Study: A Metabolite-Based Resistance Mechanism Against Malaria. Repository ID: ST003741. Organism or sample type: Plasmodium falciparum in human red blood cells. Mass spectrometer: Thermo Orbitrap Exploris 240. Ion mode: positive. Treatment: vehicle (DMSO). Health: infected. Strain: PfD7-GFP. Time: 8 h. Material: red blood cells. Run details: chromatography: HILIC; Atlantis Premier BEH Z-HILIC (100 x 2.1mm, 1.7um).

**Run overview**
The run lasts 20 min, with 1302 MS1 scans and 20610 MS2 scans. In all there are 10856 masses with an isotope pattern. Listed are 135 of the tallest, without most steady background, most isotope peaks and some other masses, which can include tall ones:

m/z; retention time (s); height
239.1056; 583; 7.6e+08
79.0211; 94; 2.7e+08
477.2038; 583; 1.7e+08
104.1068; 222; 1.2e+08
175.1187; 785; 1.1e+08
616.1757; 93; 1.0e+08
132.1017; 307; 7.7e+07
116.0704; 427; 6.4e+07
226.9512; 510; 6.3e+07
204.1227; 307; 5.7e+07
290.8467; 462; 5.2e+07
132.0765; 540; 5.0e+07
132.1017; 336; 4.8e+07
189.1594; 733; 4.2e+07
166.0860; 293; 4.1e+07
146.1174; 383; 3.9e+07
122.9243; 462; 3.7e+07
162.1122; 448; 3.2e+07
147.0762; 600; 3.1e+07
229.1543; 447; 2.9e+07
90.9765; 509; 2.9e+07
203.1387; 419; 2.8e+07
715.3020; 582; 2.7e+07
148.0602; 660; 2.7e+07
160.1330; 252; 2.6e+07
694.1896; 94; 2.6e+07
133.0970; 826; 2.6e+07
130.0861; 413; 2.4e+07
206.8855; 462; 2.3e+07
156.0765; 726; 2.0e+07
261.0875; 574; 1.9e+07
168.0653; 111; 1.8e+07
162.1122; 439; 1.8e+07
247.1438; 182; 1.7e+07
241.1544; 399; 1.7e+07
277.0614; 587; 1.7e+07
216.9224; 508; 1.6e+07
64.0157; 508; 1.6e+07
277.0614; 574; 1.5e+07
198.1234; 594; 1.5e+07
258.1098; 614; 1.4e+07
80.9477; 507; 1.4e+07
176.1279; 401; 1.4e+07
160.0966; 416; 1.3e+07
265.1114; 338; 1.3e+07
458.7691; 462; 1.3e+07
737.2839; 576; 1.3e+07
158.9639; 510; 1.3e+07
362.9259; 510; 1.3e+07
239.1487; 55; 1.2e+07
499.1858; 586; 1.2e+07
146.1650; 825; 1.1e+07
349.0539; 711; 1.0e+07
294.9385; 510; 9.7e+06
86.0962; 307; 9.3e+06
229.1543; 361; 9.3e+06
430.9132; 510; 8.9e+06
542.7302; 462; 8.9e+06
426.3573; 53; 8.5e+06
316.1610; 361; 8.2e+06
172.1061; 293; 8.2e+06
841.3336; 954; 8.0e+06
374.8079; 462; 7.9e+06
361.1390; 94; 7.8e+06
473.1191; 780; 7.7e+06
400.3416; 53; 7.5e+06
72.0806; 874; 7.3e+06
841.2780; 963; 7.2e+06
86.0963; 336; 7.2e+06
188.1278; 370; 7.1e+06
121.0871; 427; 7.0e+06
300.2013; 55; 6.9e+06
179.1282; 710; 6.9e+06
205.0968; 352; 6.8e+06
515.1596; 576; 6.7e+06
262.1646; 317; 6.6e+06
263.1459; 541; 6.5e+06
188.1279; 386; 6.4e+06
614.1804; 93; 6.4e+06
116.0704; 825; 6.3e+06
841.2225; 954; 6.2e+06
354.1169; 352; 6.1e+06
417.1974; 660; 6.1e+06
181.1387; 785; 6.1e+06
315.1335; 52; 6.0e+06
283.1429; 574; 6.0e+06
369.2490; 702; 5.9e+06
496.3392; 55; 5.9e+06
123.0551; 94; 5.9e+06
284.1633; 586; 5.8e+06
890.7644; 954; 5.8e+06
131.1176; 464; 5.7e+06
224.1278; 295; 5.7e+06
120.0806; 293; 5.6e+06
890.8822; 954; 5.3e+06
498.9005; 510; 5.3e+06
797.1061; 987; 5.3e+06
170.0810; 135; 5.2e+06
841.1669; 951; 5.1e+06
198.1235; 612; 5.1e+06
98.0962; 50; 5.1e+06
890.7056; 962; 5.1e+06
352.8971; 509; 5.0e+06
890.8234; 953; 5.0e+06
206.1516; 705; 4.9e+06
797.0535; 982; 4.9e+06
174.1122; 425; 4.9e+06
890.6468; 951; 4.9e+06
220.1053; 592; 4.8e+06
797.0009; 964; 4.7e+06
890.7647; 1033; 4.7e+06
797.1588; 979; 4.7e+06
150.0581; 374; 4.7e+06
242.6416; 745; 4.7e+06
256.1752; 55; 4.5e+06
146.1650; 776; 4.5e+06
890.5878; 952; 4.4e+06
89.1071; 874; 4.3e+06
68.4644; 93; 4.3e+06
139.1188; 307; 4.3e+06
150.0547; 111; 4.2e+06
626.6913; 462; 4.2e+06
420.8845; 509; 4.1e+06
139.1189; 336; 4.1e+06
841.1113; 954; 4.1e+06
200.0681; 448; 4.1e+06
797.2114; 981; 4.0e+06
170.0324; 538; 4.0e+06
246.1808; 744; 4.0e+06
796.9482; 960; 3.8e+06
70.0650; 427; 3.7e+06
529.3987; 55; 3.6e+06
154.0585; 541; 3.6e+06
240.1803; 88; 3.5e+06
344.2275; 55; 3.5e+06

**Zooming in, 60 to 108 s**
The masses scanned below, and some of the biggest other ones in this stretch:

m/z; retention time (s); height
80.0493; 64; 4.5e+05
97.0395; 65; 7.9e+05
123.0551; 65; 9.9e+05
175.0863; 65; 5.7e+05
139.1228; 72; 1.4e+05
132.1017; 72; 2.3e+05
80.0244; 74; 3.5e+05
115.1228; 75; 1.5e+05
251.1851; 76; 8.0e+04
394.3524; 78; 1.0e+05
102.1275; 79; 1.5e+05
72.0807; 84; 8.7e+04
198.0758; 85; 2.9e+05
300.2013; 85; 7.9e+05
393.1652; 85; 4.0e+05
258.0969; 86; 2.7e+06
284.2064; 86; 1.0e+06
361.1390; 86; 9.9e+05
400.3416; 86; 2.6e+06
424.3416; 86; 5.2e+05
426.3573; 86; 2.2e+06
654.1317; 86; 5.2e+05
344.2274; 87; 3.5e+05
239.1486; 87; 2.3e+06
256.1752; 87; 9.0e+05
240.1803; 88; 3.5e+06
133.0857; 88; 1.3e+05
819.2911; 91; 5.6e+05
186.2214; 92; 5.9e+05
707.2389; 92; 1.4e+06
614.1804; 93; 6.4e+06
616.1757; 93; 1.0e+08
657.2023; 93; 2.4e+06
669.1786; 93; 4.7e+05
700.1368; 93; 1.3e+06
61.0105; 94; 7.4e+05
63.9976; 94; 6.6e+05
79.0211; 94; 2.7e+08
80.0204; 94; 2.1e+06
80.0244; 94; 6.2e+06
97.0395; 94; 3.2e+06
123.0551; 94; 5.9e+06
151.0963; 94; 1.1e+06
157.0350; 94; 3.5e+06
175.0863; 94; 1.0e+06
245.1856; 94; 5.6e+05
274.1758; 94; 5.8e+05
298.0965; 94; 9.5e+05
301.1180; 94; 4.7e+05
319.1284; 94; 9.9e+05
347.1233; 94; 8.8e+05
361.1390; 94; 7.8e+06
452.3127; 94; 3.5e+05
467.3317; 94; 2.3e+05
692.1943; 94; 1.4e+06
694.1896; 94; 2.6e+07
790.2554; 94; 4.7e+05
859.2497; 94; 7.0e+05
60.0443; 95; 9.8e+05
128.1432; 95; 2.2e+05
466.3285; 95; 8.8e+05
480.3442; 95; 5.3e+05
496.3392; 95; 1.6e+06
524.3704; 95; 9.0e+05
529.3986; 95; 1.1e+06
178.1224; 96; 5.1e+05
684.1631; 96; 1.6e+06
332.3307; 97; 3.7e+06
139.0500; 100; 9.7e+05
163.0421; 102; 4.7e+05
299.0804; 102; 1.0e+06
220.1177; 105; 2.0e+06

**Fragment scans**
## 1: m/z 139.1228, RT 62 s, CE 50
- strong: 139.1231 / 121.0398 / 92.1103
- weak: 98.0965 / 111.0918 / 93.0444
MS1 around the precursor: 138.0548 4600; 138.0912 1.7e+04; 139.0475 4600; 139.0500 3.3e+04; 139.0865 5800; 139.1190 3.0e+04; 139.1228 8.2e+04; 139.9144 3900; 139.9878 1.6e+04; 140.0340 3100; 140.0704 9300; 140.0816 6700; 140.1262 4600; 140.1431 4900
Assigned ions: 111.0918 C6H11N2+, 98.0965 C6H12N+. Composition C8H15N2+; not identified further.

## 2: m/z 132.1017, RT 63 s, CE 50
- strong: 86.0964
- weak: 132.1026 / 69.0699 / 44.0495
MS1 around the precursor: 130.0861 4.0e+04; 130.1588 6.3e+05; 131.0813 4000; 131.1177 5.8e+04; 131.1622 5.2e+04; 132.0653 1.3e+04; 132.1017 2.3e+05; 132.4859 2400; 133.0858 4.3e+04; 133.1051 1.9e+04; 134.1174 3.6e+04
Fragments: 86.0964 C5H12N+, 69.0699 C5H9+, 44.0495 C2H6N+. Likely Leucine, CC(C)CC(N)C(=O)O or a close isomer (C6H13NO2, [M+H]+). Confidence 0.82.

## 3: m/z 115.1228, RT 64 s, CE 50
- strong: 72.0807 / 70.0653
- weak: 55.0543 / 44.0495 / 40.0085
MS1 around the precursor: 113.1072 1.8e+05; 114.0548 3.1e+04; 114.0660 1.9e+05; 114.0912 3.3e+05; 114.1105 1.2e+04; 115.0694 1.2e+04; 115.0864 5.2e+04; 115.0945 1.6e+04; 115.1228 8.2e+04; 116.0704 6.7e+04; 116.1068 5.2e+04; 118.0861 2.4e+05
Peaks explained: 72.0807 C4H10N+, 70.0653 C4H8N+. Likely formula C6H14N2 ([M+H]+, ion C6H15N2+). Confidence 0.73. The spectrum may be mixed.
Candidates for C6H14N2 [M+H]+, with the chance of each:
  2,4,5-trimethylimidazolidine, CC1NC(C)C(C)N1, p=0.05
  2-methyl-1,3-diazepane, CC1NCCCCN1, p=0.04
  N'-ethenylbutane-1,4-diamine, C=CNCCCCN, p=0.04
  2-(aziridin-1-yl)-2-methylpropan-1-amine, CC(C)(CN)N1CC1, p=0.03
  something else, p=0.84

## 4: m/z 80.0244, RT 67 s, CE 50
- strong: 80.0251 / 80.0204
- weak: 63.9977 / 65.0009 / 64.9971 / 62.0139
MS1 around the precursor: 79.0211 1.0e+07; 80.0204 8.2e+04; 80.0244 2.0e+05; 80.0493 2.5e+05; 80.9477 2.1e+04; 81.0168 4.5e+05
Composition C2H7OS+; not identified further. The selected precursor is its M+1 isotope peak. The spectrum may be mixed.

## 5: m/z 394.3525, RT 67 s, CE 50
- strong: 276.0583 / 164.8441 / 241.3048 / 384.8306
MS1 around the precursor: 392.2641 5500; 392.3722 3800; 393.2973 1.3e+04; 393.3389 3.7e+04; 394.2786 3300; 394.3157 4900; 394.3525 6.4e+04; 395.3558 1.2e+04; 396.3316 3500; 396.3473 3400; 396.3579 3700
Composition C21H48NO5+; not identified further. This scan alone may not settle the call. Much of the strong signal is not assigned to this ion.

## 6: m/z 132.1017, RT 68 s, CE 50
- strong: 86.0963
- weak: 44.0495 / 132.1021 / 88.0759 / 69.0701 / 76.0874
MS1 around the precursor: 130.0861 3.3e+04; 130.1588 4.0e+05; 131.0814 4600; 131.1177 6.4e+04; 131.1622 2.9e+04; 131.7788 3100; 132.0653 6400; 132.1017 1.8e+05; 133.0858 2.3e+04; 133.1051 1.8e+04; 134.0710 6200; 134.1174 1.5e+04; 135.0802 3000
Assigned product ions: 88.0759 C4H10NO+, 86.0963 C5H12N+, 44.0495 C2H6N+. Likely formula C6H13NO2 ([M+H]+, ion C6H14NO2+). Confidence 0.79.
Candidates for C6H13NO2 [M+H]+, with the chance of each:
  Leucine, CC(C)CC(N)C(=O)O, p=0.30
  something else, p=0.70

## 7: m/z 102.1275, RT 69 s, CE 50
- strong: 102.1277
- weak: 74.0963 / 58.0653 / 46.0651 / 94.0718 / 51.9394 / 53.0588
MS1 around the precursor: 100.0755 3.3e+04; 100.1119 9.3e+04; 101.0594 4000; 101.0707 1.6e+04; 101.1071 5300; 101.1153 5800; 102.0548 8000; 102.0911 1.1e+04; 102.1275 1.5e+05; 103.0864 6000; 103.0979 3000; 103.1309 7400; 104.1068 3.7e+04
Fragment formulas: 74.0963 C4H12N+, 58.0653 C3H8N+, 46.0651 C2H8N+. Tentatively Triethylamine, CCN(CC)CC or a related isomer (C6H15N, [M+H]+). Confidence 0.50.
Candidates for C6H15N [M+H]+, with the chance of each:
  Triethylamine, CCN(CC)CC, p=0.46
  something else, p=0.54

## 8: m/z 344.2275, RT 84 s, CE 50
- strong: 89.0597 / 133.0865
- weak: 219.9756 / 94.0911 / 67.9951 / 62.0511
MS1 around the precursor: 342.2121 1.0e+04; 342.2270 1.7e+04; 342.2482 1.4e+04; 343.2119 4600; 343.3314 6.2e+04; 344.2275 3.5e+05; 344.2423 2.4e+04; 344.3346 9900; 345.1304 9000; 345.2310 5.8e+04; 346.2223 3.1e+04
Tentatively heptaethylene glycol, OCCOCCOCCOCCOCCOCCOCCO (C14H30O8, [M+NH4]+). Confidence 0.66.
Candidates for C14H30O8 [M+NH4]+, with the chance of each:
  heptaethylene glycol, OCCOCCOCCOCCOCCOCCOCCO, p=0.66
  something else, p=0.34

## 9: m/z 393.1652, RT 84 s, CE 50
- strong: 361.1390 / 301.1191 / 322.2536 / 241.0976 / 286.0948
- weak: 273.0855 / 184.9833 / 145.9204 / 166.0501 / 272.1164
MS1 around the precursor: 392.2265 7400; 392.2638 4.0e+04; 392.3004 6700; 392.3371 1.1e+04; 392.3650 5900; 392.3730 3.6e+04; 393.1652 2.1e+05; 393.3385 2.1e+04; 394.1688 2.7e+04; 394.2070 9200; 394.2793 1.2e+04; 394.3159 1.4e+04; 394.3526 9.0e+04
Ion formula probably C19H25N2O7+. This scan alone may not settle the call. Confidence 0.70.

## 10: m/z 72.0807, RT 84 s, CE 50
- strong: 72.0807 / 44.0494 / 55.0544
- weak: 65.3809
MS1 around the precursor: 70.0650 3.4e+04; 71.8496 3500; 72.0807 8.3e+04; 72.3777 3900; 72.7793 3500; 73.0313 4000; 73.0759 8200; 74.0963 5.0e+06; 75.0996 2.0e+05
Likely formula C4H9N ([M+H]+, ion C4H10N+). Confidence 0.88.
Candidates for C4H9N [M+H]+, with the chance of each:
  Pyrrolidine, C1CCNC1, p=0.18
  butan-1-imine, CCCC=N, p=0.03
  something else, p=0.79

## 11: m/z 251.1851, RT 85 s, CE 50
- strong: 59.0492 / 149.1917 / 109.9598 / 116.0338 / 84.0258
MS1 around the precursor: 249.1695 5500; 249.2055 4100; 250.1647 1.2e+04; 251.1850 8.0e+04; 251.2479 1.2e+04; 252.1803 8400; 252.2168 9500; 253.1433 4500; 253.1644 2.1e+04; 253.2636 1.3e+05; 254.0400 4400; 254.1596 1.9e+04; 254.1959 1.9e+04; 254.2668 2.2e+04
Composition C12H27O5+; not identified further. This scan alone may not settle the call. Much of the strong signal is not assigned to this ion.

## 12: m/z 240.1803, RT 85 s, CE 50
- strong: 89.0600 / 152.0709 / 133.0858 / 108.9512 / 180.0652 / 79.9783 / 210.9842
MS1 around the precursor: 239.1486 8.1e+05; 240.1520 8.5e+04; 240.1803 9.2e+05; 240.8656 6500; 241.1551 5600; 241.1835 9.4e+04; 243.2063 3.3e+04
Ion formula probably C10H26NO5+. This scan alone may not settle the call. Much of the strong signal is not assigned to this ion.

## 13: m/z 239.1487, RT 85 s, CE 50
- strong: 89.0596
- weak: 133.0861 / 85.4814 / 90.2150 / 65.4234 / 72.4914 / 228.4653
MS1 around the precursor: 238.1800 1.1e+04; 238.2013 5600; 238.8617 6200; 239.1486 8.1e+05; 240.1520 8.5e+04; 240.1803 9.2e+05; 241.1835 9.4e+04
Tentatively pentaethylene glycol, OCCOCCOCCOCCOCCO or a related isomer (C10H22O6, [M+H]+). This scan alone may not settle the call. Confidence 0.52.
Candidates for C10H22O6 [M+H]+, with the chance of each:
  pentaethylene glycol, OCCOCCOCCOCCOCCO, p=0.47
  something else, p=0.53

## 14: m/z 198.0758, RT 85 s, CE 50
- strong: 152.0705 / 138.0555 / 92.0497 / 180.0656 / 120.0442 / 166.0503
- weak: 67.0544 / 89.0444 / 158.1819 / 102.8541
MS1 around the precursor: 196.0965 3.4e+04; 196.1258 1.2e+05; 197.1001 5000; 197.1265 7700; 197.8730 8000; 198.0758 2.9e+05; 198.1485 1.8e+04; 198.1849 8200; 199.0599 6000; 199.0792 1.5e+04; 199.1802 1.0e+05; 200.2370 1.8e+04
Fragment formulas: 180.0656 C9H10NO3+, 152.0705 C8H10NO2+, 138.0555 C7H8NO2+, 92.0497 C6H6N+. Likely formula C9H11NO4 ([M+H]+, ion C9H12NO4+). Confidence 0.88.

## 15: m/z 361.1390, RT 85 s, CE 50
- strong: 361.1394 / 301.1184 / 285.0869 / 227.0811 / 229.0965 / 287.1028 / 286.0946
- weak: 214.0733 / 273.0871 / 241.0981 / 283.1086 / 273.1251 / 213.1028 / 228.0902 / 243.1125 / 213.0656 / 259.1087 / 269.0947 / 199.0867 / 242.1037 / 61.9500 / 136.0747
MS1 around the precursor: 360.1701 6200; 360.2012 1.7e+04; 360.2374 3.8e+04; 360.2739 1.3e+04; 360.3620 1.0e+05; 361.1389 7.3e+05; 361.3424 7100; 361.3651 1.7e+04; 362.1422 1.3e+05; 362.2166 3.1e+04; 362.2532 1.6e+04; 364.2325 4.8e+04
Peaks explained: 301.1184 C16H17N2O4+, 285.0869 C15H13N2O4+. Likely formula C18H20N2O6 ([M+H]+, ion C18H21N2O6+). Confidence 0.87.

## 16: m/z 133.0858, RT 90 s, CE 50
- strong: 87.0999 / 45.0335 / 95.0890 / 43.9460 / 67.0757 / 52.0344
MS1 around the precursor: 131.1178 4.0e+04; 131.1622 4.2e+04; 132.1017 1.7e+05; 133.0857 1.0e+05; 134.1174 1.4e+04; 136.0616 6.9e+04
Elutes with scan 13, whose fragments include this mass, so it may be a piece broken off in the ion source. From this scan alone: Composition C6H13O3+; not identified further. Possibly formed in the source. Much of the strong signal is not assigned to this ion.

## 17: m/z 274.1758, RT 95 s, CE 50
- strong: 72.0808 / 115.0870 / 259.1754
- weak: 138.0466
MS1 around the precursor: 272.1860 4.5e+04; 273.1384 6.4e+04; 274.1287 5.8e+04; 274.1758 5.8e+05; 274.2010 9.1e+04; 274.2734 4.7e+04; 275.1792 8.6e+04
Peaks explained: 115.0870 C5H11N2O+, 72.0808 C4H10N+. Ion formula probably C12H24N3O4+. Confidence 0.62.

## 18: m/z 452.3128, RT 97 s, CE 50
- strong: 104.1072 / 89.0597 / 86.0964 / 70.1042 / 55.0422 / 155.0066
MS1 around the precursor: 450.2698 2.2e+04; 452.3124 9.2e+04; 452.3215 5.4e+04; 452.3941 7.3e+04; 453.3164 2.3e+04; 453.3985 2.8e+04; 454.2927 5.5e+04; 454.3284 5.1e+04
Fragment formulas: 104.1072 C5H14NO+, 86.0964 C5H12N+. Ion formula probably C22H47NO6P+. Confidence 0.73. Class: Glycerophospholipids. The spectrum may be mixed.

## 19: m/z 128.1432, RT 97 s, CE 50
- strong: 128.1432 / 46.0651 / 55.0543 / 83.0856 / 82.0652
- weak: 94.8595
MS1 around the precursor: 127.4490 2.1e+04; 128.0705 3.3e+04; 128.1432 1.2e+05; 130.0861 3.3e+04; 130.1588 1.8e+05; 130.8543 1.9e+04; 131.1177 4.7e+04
Assigned ions: 55.0543 C4H7+, 46.0651 C2H8N+. Likely formula C8H17N ([M+H]+, ion C8H18N+). Confidence 0.85.
Candidates for C8H17N [M+H]+, with the chance of each:
  N,N-Dimethylcyclohexanamine, CN(C)C1CCCCC1, p=0.30
  N-Ethylcyclohexylamine, CCNC1CCCCC1, p=0.14
  something else, p=0.56

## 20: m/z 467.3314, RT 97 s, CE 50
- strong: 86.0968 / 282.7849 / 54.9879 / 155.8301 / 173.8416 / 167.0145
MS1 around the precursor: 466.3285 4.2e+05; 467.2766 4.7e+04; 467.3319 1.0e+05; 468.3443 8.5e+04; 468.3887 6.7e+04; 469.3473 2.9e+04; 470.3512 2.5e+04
Ion formula probably C23H49NO6P+. The selected precursor is its M+1 isotope peak.

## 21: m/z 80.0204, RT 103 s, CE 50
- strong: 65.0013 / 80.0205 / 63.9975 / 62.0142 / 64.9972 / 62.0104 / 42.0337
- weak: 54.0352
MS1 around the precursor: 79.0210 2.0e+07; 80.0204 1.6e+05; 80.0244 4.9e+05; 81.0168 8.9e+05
Losses from the precursor: H2O to 62.0104. The spectrum may be mixed.

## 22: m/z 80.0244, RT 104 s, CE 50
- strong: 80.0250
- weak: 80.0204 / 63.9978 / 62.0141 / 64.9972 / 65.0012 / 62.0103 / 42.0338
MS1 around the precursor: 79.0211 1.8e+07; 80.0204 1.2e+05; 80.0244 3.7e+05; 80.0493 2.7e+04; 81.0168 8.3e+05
Composition C2H7OS+; not identified further. The selected precursor is its M+1 isotope peak.

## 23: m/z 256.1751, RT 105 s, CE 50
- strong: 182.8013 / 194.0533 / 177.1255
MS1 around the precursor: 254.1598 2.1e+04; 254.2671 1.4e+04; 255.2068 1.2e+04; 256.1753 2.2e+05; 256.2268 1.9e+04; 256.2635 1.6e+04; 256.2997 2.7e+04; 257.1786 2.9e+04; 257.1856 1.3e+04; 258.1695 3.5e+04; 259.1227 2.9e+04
This mass peaks at the same time as that of scan 13, and the two masses fit one molecule, C10H22O6, as [M+H]+ there and [M+NH4]+ here. So this ion is probably C10H26NO6+.

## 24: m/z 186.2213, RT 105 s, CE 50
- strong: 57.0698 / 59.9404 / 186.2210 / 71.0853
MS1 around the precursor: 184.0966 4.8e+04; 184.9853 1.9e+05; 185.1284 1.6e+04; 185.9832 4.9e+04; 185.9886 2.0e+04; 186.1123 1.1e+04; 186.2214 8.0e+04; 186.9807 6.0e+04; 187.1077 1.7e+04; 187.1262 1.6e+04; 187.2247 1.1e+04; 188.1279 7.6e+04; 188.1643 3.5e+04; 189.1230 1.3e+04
Fragment formulas: 71.0853 C5H11+, 57.0698 C4H9+. Composition C12H28N+; not identified further. Confidence 1.00. Class: Organonitrogen compounds.

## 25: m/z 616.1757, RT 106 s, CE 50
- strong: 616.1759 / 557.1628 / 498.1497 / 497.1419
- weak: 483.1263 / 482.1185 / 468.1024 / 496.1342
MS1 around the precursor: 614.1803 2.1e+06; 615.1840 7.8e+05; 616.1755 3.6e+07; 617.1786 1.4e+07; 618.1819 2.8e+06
Ranked ion formulas (unconfirmed): C24H36NNaO14P+, score 0.32.

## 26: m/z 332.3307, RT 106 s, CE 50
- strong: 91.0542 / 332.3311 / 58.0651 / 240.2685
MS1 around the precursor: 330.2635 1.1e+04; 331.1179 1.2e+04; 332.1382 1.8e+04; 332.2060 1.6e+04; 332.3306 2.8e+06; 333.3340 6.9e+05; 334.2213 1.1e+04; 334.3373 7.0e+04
Fragments: 240.2685 C16H34N+, 91.0542 C7H7+, 58.0651 C3H8N+. Benzyl-dimethyl-tetradecylammonium, CCCCCCCCCCCCCC[N+](C)(C)Cc1ccccc1 or a close isomer (C23H42N, [M]+). Confidence 0.97.

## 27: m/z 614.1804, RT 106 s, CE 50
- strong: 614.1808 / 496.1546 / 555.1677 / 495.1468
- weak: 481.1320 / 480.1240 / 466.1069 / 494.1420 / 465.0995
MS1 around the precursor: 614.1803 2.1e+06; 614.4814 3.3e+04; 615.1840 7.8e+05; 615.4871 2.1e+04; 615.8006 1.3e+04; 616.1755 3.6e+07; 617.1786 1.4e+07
Tentatively 5'-Methylthioinosine, CSCC1OC(n2cnc3c(=O)[nH]cnc32)C(O)C1O (C11H14N4O4S, [2M+NH4]+). This ion alone may not settle the call. Confidence 0.54.

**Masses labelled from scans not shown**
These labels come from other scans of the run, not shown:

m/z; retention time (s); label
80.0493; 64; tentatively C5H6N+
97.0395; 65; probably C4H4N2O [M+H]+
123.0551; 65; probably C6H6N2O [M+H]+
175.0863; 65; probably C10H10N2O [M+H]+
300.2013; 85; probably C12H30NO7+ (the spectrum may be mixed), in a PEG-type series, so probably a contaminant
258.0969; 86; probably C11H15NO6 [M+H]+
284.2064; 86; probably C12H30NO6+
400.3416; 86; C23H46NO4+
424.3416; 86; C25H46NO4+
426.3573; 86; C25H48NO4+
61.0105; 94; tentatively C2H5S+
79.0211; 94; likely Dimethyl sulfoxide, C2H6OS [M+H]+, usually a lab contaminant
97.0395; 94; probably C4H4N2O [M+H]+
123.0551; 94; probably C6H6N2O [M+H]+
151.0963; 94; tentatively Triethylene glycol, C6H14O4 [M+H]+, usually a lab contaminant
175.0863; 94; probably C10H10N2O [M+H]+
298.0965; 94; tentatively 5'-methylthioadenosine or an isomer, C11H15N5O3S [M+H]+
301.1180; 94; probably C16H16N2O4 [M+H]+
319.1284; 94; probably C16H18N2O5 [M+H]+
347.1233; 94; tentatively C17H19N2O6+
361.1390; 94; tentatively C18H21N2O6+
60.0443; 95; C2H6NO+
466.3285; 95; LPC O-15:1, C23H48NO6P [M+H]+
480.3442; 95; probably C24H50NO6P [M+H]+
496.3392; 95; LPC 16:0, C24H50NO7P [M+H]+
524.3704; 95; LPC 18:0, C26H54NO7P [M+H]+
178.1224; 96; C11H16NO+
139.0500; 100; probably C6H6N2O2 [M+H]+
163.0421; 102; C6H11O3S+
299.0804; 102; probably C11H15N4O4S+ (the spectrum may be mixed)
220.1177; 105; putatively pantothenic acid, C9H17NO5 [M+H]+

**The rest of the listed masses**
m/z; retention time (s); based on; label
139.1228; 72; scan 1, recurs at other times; probably C8H15N2+ (perhaps background, or a peak's tail)
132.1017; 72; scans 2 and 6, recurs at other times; likely Leucine or an isomer, C6H13NO2 [M+H]+ (perhaps background, or a peak's tail)
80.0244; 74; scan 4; perhaps an isotope peak of C2H7OS+
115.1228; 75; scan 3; probably C6H14N2 [M+H]+ (the spectrum may be mixed)
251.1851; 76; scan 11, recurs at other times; probably C12H27O5+ (the spectrum may be mixed) (perhaps background, or a peak's tail)
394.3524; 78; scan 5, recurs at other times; probably C21H48NO5+ (the spectrum may be mixed) (perhaps background, or a peak's tail)
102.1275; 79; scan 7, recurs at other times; tentatively Triethylamine or an isomer, C6H15N [M+H]+, usually a lab contaminant (perhaps background, or a peak's tail)
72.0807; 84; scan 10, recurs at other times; probably C4H9N [M+H]+ (perhaps background, or a peak's tail)
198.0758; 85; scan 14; probably C9H11NO4 [M+H]+
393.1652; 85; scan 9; tentatively C19H25N2O7+
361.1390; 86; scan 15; probably C18H20N2O6 [M+H]+
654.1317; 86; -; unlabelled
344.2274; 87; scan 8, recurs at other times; tentatively heptaethylene glycol, C14H30O8 [M+NH4]+, usually a lab contaminant (perhaps background, or a peak's tail)
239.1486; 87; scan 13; tentatively pentaethylene glycol or an isomer, C10H22O6 [M+H]+, usually a lab contaminant
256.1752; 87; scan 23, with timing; probably [M+NH4]+ of the molecule that gives 239.1486 (tentatively pentaethylene glycol or an isomer), usually a lab contaminant
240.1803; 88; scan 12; tentatively C10H26NO5+ (the spectrum may be mixed)
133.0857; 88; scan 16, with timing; C6H13O3+, probably an in-source fragment of the molecule that gives 239.1486 (tentatively pentaethylene glycol or an isomer), usually a lab contaminant
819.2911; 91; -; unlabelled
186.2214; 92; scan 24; C12H28N+
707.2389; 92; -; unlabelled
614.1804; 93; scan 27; tentatively 5'-Methylthioinosine, C11H14N4O4S [2M+NH4]+
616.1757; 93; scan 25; unlabelled
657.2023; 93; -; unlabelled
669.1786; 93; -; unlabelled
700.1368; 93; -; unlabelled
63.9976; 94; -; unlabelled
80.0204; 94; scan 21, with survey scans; probably an isotope peak of 79.0211
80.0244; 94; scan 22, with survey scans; probably an isotope peak of 79.0211
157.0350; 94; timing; probably [2M+H]+ of the molecule that gives 79.0211 (likely Dimethyl sulfoxide), usually a lab contaminant
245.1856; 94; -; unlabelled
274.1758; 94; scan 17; tentatively C12H24N3O4+
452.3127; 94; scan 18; tentatively C22H47NO6P+ (the spectrum may be mixed)
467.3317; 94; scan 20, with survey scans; probably an isotope peak of 466.3285
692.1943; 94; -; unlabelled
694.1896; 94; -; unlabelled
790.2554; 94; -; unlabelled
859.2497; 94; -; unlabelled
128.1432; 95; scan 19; probably C8H17N [M+H]+
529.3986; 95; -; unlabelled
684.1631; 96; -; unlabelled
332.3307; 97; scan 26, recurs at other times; Benzyl-dimethyl-tetradecylammonium or an isomer, C23H42N [M]+, usually a lab contaminant (perhaps background, or a peak's tail)

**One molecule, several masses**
- At 87 s, 3 masses probably come from one molecule, tentatively pentaethylene glycol or an isomer (C10H22O6), usually a lab contaminant: 239.1486 [M+H]+, 256.1752 [M+NH4]+ and 133.0857 fragment.
- At 94 s, 2 masses probably come from one molecule, likely Dimethyl sulfoxide (C2H6OS), usually a lab contaminant: 79.0211 [M+H]+ and 157.0350 [2M+H]+.